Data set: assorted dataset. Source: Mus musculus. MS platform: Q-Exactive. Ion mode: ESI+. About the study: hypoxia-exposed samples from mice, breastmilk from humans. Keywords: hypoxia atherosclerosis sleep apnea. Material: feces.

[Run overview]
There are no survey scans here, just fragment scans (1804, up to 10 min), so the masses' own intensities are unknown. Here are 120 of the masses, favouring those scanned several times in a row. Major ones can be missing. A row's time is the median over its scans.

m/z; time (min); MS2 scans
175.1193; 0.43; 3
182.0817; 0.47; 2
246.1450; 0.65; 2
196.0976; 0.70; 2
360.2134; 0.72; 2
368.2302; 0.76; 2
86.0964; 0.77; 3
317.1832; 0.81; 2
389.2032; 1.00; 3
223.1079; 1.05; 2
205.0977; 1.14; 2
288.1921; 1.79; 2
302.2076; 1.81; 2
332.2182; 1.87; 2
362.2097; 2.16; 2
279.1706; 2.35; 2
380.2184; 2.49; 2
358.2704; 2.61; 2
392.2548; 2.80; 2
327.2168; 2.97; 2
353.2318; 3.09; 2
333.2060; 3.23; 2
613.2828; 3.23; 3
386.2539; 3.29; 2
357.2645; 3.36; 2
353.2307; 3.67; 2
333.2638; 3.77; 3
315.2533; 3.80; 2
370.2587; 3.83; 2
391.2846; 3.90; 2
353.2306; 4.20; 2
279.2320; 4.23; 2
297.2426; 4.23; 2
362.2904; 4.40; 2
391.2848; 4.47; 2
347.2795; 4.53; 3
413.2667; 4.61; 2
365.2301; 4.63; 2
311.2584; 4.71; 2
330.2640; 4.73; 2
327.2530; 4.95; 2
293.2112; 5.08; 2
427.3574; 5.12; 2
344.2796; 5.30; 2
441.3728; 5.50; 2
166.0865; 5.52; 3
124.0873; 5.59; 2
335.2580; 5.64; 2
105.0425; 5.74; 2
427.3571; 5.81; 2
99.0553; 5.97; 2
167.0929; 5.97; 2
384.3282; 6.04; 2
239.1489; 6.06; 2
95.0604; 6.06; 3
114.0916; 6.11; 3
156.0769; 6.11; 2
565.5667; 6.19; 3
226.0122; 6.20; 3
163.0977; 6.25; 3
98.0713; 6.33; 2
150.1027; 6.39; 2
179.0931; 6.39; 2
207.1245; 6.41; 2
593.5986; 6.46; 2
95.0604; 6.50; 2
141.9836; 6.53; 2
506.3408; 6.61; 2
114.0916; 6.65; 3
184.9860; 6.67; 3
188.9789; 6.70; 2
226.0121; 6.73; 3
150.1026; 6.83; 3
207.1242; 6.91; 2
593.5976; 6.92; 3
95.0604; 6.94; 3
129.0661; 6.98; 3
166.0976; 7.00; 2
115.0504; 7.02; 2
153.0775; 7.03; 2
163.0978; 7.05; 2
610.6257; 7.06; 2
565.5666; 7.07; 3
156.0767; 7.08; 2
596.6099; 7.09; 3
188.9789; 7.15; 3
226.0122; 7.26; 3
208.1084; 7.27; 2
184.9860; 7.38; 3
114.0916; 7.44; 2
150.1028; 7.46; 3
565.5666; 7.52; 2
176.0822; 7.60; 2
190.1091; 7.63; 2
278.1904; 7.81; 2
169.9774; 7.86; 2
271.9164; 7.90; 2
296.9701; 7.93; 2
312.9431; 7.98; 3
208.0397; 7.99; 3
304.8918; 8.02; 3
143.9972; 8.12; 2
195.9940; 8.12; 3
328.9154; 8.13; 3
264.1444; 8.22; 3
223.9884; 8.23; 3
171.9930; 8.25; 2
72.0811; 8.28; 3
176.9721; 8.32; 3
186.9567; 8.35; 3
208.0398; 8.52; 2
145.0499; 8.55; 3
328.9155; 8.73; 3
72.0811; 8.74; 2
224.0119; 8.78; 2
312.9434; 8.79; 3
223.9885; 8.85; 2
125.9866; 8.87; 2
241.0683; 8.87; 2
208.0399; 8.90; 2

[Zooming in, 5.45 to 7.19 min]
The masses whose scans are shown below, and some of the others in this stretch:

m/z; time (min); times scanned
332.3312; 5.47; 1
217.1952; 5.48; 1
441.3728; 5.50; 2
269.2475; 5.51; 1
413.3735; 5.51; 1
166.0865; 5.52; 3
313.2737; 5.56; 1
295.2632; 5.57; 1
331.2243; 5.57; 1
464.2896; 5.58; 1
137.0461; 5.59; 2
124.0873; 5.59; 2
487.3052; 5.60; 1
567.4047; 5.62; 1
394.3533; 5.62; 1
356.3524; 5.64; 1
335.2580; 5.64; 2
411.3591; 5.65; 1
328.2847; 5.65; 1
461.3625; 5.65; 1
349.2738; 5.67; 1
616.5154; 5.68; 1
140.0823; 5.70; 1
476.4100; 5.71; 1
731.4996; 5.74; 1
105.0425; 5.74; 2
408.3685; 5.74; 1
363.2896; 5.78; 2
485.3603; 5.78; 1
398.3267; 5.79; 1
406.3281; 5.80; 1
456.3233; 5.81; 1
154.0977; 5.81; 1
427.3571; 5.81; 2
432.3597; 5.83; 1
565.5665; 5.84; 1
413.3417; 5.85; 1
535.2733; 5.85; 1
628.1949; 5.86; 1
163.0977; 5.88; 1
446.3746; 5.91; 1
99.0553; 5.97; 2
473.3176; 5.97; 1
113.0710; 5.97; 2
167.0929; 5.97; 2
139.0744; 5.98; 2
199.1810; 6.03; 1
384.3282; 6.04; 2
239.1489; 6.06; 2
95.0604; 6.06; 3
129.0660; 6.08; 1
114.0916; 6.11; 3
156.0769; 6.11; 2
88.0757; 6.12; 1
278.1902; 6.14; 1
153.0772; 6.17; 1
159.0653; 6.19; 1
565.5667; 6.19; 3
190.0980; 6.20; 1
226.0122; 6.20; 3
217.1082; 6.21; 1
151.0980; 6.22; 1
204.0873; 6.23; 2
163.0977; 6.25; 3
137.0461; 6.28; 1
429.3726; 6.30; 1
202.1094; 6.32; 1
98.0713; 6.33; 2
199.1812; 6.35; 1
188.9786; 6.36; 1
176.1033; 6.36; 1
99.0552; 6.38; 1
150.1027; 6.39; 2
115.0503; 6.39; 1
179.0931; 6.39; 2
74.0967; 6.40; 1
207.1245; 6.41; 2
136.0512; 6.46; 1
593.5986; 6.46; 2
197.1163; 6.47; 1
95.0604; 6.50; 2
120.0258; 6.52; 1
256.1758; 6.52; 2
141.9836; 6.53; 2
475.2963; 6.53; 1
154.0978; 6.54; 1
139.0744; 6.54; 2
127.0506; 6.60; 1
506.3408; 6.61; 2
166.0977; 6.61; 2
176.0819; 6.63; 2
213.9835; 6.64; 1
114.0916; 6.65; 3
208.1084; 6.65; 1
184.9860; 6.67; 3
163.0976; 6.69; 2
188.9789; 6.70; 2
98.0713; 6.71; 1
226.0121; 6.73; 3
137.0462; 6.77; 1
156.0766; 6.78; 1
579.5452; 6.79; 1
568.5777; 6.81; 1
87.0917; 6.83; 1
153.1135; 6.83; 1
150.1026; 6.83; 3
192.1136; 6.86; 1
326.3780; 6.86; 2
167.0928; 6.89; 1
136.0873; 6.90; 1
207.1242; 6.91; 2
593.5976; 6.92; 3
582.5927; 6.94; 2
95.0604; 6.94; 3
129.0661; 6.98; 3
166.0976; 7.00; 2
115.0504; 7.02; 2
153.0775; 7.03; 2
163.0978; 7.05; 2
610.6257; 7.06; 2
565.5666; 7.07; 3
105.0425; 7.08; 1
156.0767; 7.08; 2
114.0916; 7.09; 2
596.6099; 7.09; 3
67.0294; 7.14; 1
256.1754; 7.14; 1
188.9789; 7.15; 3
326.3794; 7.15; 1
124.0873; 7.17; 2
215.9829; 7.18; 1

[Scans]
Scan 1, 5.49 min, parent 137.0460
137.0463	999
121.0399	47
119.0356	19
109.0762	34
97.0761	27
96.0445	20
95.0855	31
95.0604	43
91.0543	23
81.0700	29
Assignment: Best ion formula, uncertain: C5H5N4O+.

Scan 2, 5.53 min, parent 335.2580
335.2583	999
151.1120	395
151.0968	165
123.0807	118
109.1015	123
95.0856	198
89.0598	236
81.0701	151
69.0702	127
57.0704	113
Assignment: Ion formula C21H35O3+; adduct and structure open.
Fragment ions:
  57.0704 C4H9+
  69.0702 C5H9+
  81.0701 C6H9+
  95.0856 C7H11+
  109.1015 C8H13+
  123.0807 C8H11O+
  151.1120 C10H15O+
  335.2583 C21H35O3+ (precursor)

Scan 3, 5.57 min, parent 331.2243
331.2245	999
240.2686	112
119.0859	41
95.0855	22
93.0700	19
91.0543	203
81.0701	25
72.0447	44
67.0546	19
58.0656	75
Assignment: Ion formula C19H32NaO3+; adduct and structure open. Another ion of the same compound would help confirm this.
Fragment ions:
  67.0546 C5H7+
  81.0701 C6H9+
  91.0543 C7H7+
  93.0700 C7H9+
  95.0855 C7H11+
  119.0859 C9H11+
  331.2245 C19H32NaO3+ (precursor)

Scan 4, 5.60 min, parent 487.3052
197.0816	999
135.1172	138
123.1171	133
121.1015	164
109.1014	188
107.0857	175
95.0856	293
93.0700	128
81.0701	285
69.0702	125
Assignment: Ion formula C29H43O6+; adduct and structure open.
Fragment ions:
  69.0702 C5H9+
  81.0701 C6H9+
  93.0700 C7H9+
  95.0856 C7H11+
  107.0857 C8H11+
  109.1014 C8H13+
  123.1171 C9H15+
  135.1172 C10H15+
  197.0816 C10H13O4+

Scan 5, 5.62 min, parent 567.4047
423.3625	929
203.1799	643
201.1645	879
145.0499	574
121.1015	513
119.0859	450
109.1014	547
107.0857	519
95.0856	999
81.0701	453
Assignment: Ion formula C36H55O5+; adduct and structure open.
Fragment ions:
  81.0701 C6H9+
  95.0856 C7H11+
  107.0857 C8H11+
  109.1014 C8H13+
  119.0859 C9H11+
  145.0499 C6H9O4+
  201.1645 C15H21+
  203.1799 C15H23+
  423.3625 C30H47O+

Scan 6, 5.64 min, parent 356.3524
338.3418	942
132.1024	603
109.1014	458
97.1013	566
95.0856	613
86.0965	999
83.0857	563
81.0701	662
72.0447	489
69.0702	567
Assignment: Ion C22H46NO2+, likely [M+H]+ of C22H45NO2; structure open.
Fragment ions:
  69.0702 C5H9+
  72.0447 C3H6NO+
  81.0701 C6H9+
  83.0857 C6H11+
  86.0965 C5H12N+
  95.0856 C7H11+
  97.1013 C7H13+
  109.1014 C8H13+
  132.1024 C6H14NO2+
  338.3418 C22H44NO+ loss of H2O

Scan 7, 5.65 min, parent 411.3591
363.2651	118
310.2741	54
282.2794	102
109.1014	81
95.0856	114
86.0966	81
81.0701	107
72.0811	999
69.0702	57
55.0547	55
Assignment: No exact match. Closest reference: FA 19:2 amide of putrescine ([M+H]+ 365.3526), shifted by +46.0055 (+CH2O2). Formula C24H46N2O3, [M+H]+. The formula is firmer than the structure.
Fragment ions:
  55.0547 C4H7+
  69.0702 C5H9+
  72.0811 C4H10N+
  81.0701 C6H9+
  95.0856 C7H11+
  109.1014 C8H13+

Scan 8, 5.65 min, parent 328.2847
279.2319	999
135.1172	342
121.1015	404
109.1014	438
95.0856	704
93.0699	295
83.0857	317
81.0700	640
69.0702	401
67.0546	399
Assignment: Ion formula C19H38NO3+; adduct and structure open.
Fragment ions:
  67.0546 C5H7+
  69.0702 C5H9+
  81.0700 C6H9+
  83.0857 C6H11+
  93.0699 C7H9+
  95.0856 C7H11+
  109.1014 C8H13+
  135.1172 C10H15+
  279.2319 C18H31O2+

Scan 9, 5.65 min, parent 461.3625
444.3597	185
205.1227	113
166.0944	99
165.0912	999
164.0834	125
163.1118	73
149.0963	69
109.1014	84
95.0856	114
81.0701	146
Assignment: Ion formula C29H49O4+; adduct and structure open. Likely class: Prenol lipids.
Fragment ions:
  81.0701 C6H9+
  95.0856 C7H11+
  109.1014 C8H13+
  149.0963 C10H13O+
  163.1118 C11H15O+
  164.0834 C10H12O2+•
  165.0912 C10H13O2+
  205.1227 C13H17O2+
  444.3597 C29H48O3+•

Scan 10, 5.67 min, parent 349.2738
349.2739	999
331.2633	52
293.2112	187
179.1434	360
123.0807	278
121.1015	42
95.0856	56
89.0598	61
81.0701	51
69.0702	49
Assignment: Ion formula C22H37O3+; adduct and structure open.
Fragment ions:
  69.0702 C5H9+
  81.0701 C6H9+
  95.0856 C7H11+
  123.0807 C8H11O+
  179.1434 C12H19O+
  293.2112 C18H29O3+ loss of C4H8
  331.2633 C22H35O2+ loss of H2O
  349.2739 C22H37O3+ (precursor)

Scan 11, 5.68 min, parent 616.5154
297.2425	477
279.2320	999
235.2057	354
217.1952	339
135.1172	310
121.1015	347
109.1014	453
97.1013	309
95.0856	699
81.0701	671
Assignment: Ion formula C35H70NO7+; adduct and structure open.
Fragment ions:
  81.0701 C6H9+
  95.0856 C7H11+
  97.1013 C7H13+
  109.1014 C8H13+
  135.1172 C10H15+
  217.1952 C16H25+
  235.2057 C16H27O+
  279.2320 C18H31O2+
  297.2425 C18H33O3+

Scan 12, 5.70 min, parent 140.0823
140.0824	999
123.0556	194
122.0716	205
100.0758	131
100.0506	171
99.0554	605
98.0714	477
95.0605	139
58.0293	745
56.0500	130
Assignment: Ion formula C6H10N3O+; adduct and structure open.
Fragment ions:
  56.0500 C3H6N+ loss of C3H4N2O
  58.0293 C2H4NO+ loss of C4H6N2
  95.0605 C5H7N2+ loss of CH3NO
  98.0714 C4H8N3+ loss of C2H2O
  99.0554 C4H7N2O+ loss of C2H3N
  100.0506 C3H6N3O+ loss of C3H4
  100.0758 C5H10NO+ loss of CN2
  122.0716 C6H8N3+ loss of H2O
  123.0556 C6H7N2O+ loss of NH3
  140.0824 C6H10N3O+ (precursor)

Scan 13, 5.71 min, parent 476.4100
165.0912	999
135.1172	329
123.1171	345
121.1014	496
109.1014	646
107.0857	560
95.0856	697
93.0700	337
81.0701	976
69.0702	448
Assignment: Ion C30H54NO3+, likely [M+NH4]+ of C30H50O3; structure open.
Fragment ions:
  69.0702 C5H9+
  81.0701 C6H9+
  93.0700 C7H9+
  95.0856 C7H11+
  107.0857 C8H11+
  109.1014 C8H13+
  123.1171 C9H15+
  135.1172 C10H15+
  165.0912 C10H13O2+

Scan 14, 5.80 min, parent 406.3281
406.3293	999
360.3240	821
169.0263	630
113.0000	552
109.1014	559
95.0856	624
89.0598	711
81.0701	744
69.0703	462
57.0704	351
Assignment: Best ion formula, uncertain: C23H45NNaO3+. Another ion of the same compound would help confirm this.
Fragment ions:
  57.0704 C4H9+
  69.0703 C5H9+
  81.0701 C6H9+
  95.0856 C7H11+
  109.1014 C8H13+
  360.3240 C22H43NNaO+ loss of CH2O2
  406.3293 C23H45NNaO3+ (precursor)

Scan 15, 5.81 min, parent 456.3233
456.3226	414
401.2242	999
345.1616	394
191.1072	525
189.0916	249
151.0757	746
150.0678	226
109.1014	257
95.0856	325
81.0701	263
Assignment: Small ions: 151.0757 C9H11O2+, 109.1014 C8H13+, 95.0856 C7H11+, 81.0701 C6H9+.

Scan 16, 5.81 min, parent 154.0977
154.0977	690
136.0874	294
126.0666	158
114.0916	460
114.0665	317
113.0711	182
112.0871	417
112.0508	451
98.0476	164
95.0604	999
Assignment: [M+H]+ of C7H11N3O; best candidate, uncertain: N-Acetylhistamine, CC(=O)NCCc1c[nH]cn1.
Structure candidates for C7H11N3O [M+H]+, most likely first:
  N-Acetylhistamine, CC(=O)NCCc1c[nH]cn1: 58%
  other: 42%
Fragment ions:
  95.0604 C5H7N2+ loss of C2H5NO
  112.0508 C4H6N3O+ loss of C3H6
  112.0871 C5H10N3+ loss of C2H2O
  113.0711 C5H9N2O+ loss of C2H3N
  114.0665 C4H8N3O+ loss of C3H4
  114.0916 C6H12NO+ loss of CN2
  126.0666 C5H8N3O+ loss of C2H4
  136.0874 C7H10N3+ loss of H2O
  154.0977 C7H12N3O+ (precursor)

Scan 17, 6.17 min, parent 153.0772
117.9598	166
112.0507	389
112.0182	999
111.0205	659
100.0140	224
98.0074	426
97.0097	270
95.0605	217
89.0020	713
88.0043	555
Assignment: Best ion formula, uncertain: C6H9N4O+. Another ion of the same compound would help confirm this. Some main peaks are unassigned, so the spectrum may be mixed.

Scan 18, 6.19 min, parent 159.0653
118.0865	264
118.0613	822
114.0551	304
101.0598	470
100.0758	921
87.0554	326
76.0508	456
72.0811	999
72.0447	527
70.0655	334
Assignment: Small ions: 114.0551 C5H8NO2+, 101.0598 C5H9O2+, 87.0554 C3H7N2O+.

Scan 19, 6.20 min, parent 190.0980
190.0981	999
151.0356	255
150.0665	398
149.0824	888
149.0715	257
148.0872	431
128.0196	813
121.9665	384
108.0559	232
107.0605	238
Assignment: Best ion formula, uncertain: C10H12N3O+. The call may need more than this one scan.

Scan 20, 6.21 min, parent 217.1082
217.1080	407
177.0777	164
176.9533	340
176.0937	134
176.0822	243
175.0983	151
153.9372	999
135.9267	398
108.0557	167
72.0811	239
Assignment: Neutral losses: C2H2O to 175.0983. Small ions: 108.0557 C5H6N3+, 72.0811 C4H10N+.

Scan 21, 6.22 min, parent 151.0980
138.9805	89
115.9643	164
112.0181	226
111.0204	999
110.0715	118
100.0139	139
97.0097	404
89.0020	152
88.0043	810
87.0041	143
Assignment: Best ion formula, uncertain: C7H11N4+. The call may need more than this one scan. Some main peaks are unassigned, so the spectrum may be mixed.

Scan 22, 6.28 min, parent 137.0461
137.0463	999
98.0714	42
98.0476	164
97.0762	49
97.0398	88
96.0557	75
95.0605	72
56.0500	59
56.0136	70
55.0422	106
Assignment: Ion C5H5N4O+, likely [M+H]+ of C5H4N4O; structure open.

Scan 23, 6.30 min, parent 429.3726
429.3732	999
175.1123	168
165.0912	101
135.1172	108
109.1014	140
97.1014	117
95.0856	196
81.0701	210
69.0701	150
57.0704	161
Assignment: Small ions: 135.1172 C10H15+, 109.1014 C8H13+, 97.1014 C7H13+, 95.0856 C7H11+, 81.0701 C6H9+, 69.0701 C5H9+, 57.0704 C4H9+.

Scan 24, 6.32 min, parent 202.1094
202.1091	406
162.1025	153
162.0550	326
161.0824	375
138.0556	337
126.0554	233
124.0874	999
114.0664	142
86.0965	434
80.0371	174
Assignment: Candidate ion formulas, none certain: C10H12N5+ 0.23. Small ions: 161.0824 C8H9N4+, 126.0554 C6H8NO2+, 124.0874 C6H10N3+, 86.0965 C5H12N+.

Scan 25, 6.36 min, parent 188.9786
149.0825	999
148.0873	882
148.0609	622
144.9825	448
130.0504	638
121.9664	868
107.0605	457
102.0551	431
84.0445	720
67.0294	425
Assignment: Not annotated.

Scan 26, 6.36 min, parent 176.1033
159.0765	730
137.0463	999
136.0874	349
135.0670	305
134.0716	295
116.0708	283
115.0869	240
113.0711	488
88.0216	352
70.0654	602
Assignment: Ion formula C6H14N3O3+; adduct and structure open.

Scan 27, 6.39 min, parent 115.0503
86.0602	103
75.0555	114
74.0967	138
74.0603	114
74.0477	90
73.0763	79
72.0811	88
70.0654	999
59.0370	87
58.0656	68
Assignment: Best ion formula, uncertain: C4H7N2O2+. The call may need more than this one scan. Some main peaks are unassigned, so the spectrum may be mixed.

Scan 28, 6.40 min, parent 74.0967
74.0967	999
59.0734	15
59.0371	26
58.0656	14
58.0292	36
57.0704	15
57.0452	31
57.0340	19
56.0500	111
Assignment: Best ion formula, uncertain: C4H12N+. May be an in-source fragment.

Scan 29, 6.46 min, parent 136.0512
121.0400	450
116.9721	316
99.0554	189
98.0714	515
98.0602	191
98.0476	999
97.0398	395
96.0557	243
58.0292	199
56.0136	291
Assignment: Small ions: 96.0557 C4H6N3+, 58.0292 C2H4NO+, 56.0136 C2H2NO+.

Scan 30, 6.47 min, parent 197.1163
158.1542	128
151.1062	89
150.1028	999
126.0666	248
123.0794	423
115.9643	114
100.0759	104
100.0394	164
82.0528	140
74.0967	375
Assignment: Small ions: 150.1028 C8H12N3+, 126.0666 C5H8N3O+, 74.0967 C4H12N+.

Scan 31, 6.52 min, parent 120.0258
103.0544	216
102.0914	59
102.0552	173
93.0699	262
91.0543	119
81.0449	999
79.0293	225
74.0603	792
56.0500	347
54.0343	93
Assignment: No confident match or formula.

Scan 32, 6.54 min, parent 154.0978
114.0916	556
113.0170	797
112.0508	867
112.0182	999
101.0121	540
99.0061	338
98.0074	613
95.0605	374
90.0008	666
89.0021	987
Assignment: Ion formula C7H12N3O+; adduct and structure open. Some main peaks are unassigned, so the spectrum may be mixed.

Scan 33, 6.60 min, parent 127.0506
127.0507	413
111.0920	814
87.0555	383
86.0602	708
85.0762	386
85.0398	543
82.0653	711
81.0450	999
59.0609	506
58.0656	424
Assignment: Ion C5H7N2O2+, likely [M+H]+ of C5H6N2O2; structure open.

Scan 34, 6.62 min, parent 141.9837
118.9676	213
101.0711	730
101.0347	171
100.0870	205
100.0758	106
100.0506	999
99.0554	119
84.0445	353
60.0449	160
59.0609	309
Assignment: Not annotated.

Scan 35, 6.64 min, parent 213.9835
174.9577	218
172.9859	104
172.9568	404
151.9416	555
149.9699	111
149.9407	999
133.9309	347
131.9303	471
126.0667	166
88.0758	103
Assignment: Reads as inorganic or metal-containing ion.

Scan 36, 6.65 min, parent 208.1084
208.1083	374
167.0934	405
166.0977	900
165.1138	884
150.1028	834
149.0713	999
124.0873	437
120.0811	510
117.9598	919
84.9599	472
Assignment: Best ion formula, uncertain: C10H14N3O2+. The call may need more than this one scan.
Fragment ions:
  120.0811 C8H10N+ loss of C2H4N2O2
  124.0873 C6H10N3+ loss of C4H4O2
  149.0713 C8H9N2O+ loss of C2H5NO
  150.1028 C8H12N3+ loss of C2H2O2
  166.0977 C8H12N3O+ loss of C2H2O
  208.1083 C10H14N3O2+ (precursor)

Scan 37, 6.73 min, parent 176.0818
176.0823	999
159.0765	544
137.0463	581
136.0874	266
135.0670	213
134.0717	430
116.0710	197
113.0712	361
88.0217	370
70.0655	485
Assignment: Best ion formula, uncertain: C9H10N3O+. This scan alone may not settle the call.

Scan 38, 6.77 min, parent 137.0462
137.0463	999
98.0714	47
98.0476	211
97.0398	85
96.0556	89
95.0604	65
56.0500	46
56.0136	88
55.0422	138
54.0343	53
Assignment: Ion C5H5N4O+, likely [M+H]+ of C5H4N4O; structure open.

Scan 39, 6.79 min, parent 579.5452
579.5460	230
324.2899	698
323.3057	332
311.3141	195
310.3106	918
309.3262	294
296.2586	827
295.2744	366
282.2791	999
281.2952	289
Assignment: Ion C36H71N2O3+, likely [M+H]+ of C36H70N2O3; structure open.
Structure candidates for C36H70N2O3 [M+H]+, most likely first:
  CCCCCCCCCCCCCCCC(=O)NCCN(C(C)=O)C(=O)CCCCCCCCCCCCCCC (in silico): 13%
  CCCCCCCCCCCCCCCC(=O)N(CCNC(C)=O)C(=O)CCCCCCCCCCCCCCC (in silico): 3%
  other: 84%
Fragment ions:
  281.2952 C18H37N2+
  282.2791 C18H36NO+
  295.2744 C18H35N2O+
  296.2586 C18H34NO2+
  309.3262 C20H41N2+
  310.3106 C20H40NO+
  323.3057 C20H39N2O+
  324.2899 C20H38NO2+
  579.5460 C36H71N2O3+ (precursor)

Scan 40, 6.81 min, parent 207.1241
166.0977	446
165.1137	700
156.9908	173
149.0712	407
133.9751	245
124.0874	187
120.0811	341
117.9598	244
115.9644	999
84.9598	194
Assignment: Ion formula C10H15N4O+; adduct and structure open. Another ion of the same compound would help confirm this.
Fragment ions:
  120.0811 C8H10N+ loss of C2H5N3O
  124.0874 C6H10N3+ loss of C4H5NO
  149.0712 C8H9N2O+ loss of C2H6N2
  165.1137 C8H13N4+ loss of C2H2O
  166.0977 C8H12N3O+ loss of C2H3N

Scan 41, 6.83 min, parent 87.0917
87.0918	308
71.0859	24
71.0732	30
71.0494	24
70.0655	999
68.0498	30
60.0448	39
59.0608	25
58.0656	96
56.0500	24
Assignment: [M+H]+ of C4H10N2; best candidate, uncertain: Piperazine, C1CNCCN1.
Structure candidates for C4H10N2 [M+H]+, most likely first:
  Piperazine, C1CNCCN1: 70%
  pyrrolidin-3-amine, NC1CCNC1: 4%
  other: 26%
Fragment ions:
  58.0656 C3H8N+ loss of CH3N
  70.0655 C4H8N+ loss of NH3
  87.0918 C4H11N2+ (precursor)

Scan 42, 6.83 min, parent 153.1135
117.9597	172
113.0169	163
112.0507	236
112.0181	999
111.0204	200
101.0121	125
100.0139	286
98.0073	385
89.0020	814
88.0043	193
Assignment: Best ion formula, uncertain: C7H13N4+. Another ion of the same compound would help confirm this. Some main peaks are unassigned, so the spectrum may be mixed.

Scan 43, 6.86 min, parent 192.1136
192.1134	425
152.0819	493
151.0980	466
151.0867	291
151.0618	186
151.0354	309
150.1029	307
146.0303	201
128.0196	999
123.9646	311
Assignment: Best ion formula, uncertain: C10H14N3O+. The call may need more than this one scan.

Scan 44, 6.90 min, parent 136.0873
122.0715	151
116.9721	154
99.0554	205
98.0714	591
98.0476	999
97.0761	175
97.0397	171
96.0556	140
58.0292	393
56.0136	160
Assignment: Best ion formula, uncertain: C7H10N3+. This scan alone may not settle the call. Some main peaks are unassigned, so the spectrum may be mixed.

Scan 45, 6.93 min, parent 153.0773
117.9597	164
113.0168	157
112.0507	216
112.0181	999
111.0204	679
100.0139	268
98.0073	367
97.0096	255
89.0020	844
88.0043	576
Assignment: Best ion formula, uncertain: C6H9N4O+. The call may need more than this one scan. Some main peaks are unassigned, so the spectrum may be mixed.

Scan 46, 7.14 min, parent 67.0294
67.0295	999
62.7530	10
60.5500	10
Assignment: Best ion formula, uncertain: C3H3N2+. May be an in-source fragment.

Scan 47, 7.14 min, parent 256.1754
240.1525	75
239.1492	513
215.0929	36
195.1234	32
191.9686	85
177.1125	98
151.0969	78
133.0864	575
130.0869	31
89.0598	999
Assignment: Likely pentaethylene glycol, OCCOCCOCCOCCOCCO (C10H22O6, [M+NH4]+).
Structure candidates for C10H22O6 [M+NH4]+, most likely first:
  pentaethylene glycol, OCCOCCOCCOCCOCCO: 89%
  other: 11%
Fragment ions:
  89.0598 C4H9O2+ from *CCOCCO
  133.0864 C6H13O3+ from *CCOCCOCCO
  151.0969 C6H15O4+ from *OCCOCCOCCO
  177.1125 C8H17O4+ from *CCOCCOCCOCCO
  239.1492 C10H23O6+ loss of NH3

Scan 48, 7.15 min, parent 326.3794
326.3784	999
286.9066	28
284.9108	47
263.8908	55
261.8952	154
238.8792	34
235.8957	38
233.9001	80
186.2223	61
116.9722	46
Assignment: Ion formula C22H48N+; adduct and structure open. This scan alone may not settle the call.

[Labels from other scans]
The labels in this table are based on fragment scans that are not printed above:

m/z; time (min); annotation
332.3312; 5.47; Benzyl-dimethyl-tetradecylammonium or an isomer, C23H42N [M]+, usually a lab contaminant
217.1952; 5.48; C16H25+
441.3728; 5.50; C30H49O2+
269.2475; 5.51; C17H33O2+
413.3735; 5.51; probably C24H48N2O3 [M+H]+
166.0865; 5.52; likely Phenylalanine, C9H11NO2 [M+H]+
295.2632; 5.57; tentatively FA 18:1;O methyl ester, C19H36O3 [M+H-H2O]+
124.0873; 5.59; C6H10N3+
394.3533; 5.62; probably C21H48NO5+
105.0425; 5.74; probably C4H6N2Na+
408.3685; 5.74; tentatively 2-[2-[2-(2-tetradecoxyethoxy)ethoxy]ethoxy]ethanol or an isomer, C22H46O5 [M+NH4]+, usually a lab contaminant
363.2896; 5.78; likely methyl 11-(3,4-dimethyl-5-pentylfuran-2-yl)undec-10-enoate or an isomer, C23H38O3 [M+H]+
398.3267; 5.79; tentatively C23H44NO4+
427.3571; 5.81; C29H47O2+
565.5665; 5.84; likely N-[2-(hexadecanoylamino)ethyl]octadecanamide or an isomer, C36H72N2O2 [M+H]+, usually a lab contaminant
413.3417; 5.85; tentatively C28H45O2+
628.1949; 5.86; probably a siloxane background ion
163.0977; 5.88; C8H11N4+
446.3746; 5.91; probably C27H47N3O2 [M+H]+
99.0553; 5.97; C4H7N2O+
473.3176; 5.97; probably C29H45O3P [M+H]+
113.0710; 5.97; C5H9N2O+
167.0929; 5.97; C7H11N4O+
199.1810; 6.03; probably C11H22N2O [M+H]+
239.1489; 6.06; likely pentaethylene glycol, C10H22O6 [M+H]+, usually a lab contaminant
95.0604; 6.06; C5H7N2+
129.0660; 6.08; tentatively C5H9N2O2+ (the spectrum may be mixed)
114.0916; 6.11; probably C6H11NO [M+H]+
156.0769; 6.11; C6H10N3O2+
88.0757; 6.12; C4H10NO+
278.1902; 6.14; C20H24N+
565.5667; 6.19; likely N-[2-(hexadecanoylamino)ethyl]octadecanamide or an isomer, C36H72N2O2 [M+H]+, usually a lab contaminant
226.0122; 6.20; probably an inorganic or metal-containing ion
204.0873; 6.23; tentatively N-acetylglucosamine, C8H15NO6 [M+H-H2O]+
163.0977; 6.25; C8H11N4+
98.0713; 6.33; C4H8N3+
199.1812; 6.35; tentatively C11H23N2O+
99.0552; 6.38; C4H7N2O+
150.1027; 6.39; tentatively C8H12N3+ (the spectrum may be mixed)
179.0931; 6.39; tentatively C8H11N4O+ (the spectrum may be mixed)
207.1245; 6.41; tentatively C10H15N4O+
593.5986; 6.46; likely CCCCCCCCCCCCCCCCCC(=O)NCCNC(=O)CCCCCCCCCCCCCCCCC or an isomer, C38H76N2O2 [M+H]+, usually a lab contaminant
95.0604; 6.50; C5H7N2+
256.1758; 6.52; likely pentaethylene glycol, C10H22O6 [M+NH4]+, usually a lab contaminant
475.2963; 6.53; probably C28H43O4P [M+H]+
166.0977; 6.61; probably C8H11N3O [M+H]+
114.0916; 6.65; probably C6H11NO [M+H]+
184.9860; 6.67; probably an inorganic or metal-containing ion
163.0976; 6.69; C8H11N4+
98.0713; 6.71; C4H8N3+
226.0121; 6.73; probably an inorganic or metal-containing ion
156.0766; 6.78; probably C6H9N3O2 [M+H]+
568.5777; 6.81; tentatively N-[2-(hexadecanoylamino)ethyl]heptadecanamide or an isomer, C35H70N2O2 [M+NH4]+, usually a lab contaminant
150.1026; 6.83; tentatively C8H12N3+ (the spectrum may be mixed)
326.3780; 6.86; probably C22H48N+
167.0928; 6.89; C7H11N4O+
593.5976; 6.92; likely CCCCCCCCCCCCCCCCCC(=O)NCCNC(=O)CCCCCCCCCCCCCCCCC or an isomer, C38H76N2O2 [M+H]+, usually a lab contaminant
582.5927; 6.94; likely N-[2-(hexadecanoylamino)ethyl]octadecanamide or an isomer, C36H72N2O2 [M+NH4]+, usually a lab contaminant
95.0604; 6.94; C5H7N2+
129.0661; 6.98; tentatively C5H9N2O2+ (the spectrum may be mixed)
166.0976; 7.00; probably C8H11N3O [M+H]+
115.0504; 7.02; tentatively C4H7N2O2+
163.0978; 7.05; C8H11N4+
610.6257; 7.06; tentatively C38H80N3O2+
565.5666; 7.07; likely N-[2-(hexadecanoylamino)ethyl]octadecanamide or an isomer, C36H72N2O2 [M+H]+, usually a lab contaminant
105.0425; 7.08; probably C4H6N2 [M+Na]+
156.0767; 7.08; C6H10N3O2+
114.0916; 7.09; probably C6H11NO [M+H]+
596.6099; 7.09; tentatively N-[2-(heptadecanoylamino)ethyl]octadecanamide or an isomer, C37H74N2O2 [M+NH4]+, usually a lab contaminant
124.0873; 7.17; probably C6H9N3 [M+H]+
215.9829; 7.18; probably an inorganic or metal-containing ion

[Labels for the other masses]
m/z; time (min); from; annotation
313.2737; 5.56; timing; probably [M+H]+ of the molecule that gives 295.2632 (tentatively FA 18:1;O methyl ester)
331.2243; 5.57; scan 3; probably C19H32NaO3+
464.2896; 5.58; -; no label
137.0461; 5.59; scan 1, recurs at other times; tentatively C5H5N4O+ (perhaps background, or a peak's tail)
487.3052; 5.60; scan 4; C29H43O6+
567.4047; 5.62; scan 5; C36H55O5+
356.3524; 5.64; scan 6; probably C22H45NO2 [M+H]+
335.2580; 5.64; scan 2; C21H35O3+
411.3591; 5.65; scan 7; probably C24H46N2O3 [M+H]+
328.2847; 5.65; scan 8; C19H38NO3+
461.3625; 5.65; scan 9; C29H49O4+
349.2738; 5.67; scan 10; C22H37O3+
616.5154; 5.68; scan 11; C35H70NO7+
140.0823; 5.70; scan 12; C6H10N3O+
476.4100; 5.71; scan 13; probably C30H50O3 [M+NH4]+
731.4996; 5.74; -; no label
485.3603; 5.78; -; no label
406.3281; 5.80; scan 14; tentatively C23H45NNaO3+
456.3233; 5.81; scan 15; no label
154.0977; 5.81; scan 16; tentatively N-Acetylhistamine, C7H11N3O [M+H]+
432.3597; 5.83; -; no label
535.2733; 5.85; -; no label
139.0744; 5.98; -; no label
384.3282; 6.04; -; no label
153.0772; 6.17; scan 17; tentatively C6H9N4O+ (the spectrum may be mixed)
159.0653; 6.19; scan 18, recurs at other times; no label (perhaps background, or a peak's tail)
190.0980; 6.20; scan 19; tentatively C10H12N3O+
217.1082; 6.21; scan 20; no label
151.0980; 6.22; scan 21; tentatively C7H11N4+ (the spectrum may be mixed)
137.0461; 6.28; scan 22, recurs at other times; probably C5H4N4O [M+H]+ (perhaps background, or a peak's tail)
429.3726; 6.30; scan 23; no label
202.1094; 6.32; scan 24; no label
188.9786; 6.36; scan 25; no label
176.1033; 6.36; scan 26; probably C6H14N3O3+
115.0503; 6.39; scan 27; tentatively C4H7N2O2+ (the spectrum may be mixed)
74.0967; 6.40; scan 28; tentatively C4H12N+
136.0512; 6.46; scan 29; no label
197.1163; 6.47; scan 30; no label
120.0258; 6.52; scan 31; no label
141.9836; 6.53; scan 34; no label
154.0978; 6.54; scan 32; probably C7H12N3O+ (the spectrum may be mixed)
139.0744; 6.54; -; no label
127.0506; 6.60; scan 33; probably C5H6N2O2 [M+H]+
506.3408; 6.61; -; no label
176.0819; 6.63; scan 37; tentatively C9H10N3O+
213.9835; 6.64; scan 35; probably an inorganic or metal-containing ion
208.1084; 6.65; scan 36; tentatively C10H14N3O2+
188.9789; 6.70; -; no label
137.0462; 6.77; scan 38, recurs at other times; probably C5H4N4O [M+H]+ (perhaps background, or a peak's tail)
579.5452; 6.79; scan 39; probably C36H70N2O3 [M+H]+
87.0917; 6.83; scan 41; tentatively Piperazine, C4H10N2 [M+H]+
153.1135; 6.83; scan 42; tentatively C7H13N4+ (the spectrum may be mixed)
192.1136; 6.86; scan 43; tentatively C10H14N3O+
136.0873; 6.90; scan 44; tentatively C7H10N3+ (the spectrum may be mixed)
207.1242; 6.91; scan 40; probably C10H15N4O+
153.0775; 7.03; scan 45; tentatively C6H9N4O+ (the spectrum may be mixed)
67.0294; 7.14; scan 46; tentatively C3H3N2+
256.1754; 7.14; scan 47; likely pentaethylene glycol, C10H22O6 [M+NH4]+, usually a lab contaminant
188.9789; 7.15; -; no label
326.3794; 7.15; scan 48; probably C22H48N+

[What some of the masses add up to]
- At 5.57 min, 2 masses probably come from one molecule, tentatively FA 18:1;O methyl ester (C19H36O3): 295.2632 [M+H-H2O]+ and 313.2737 [M+H]+.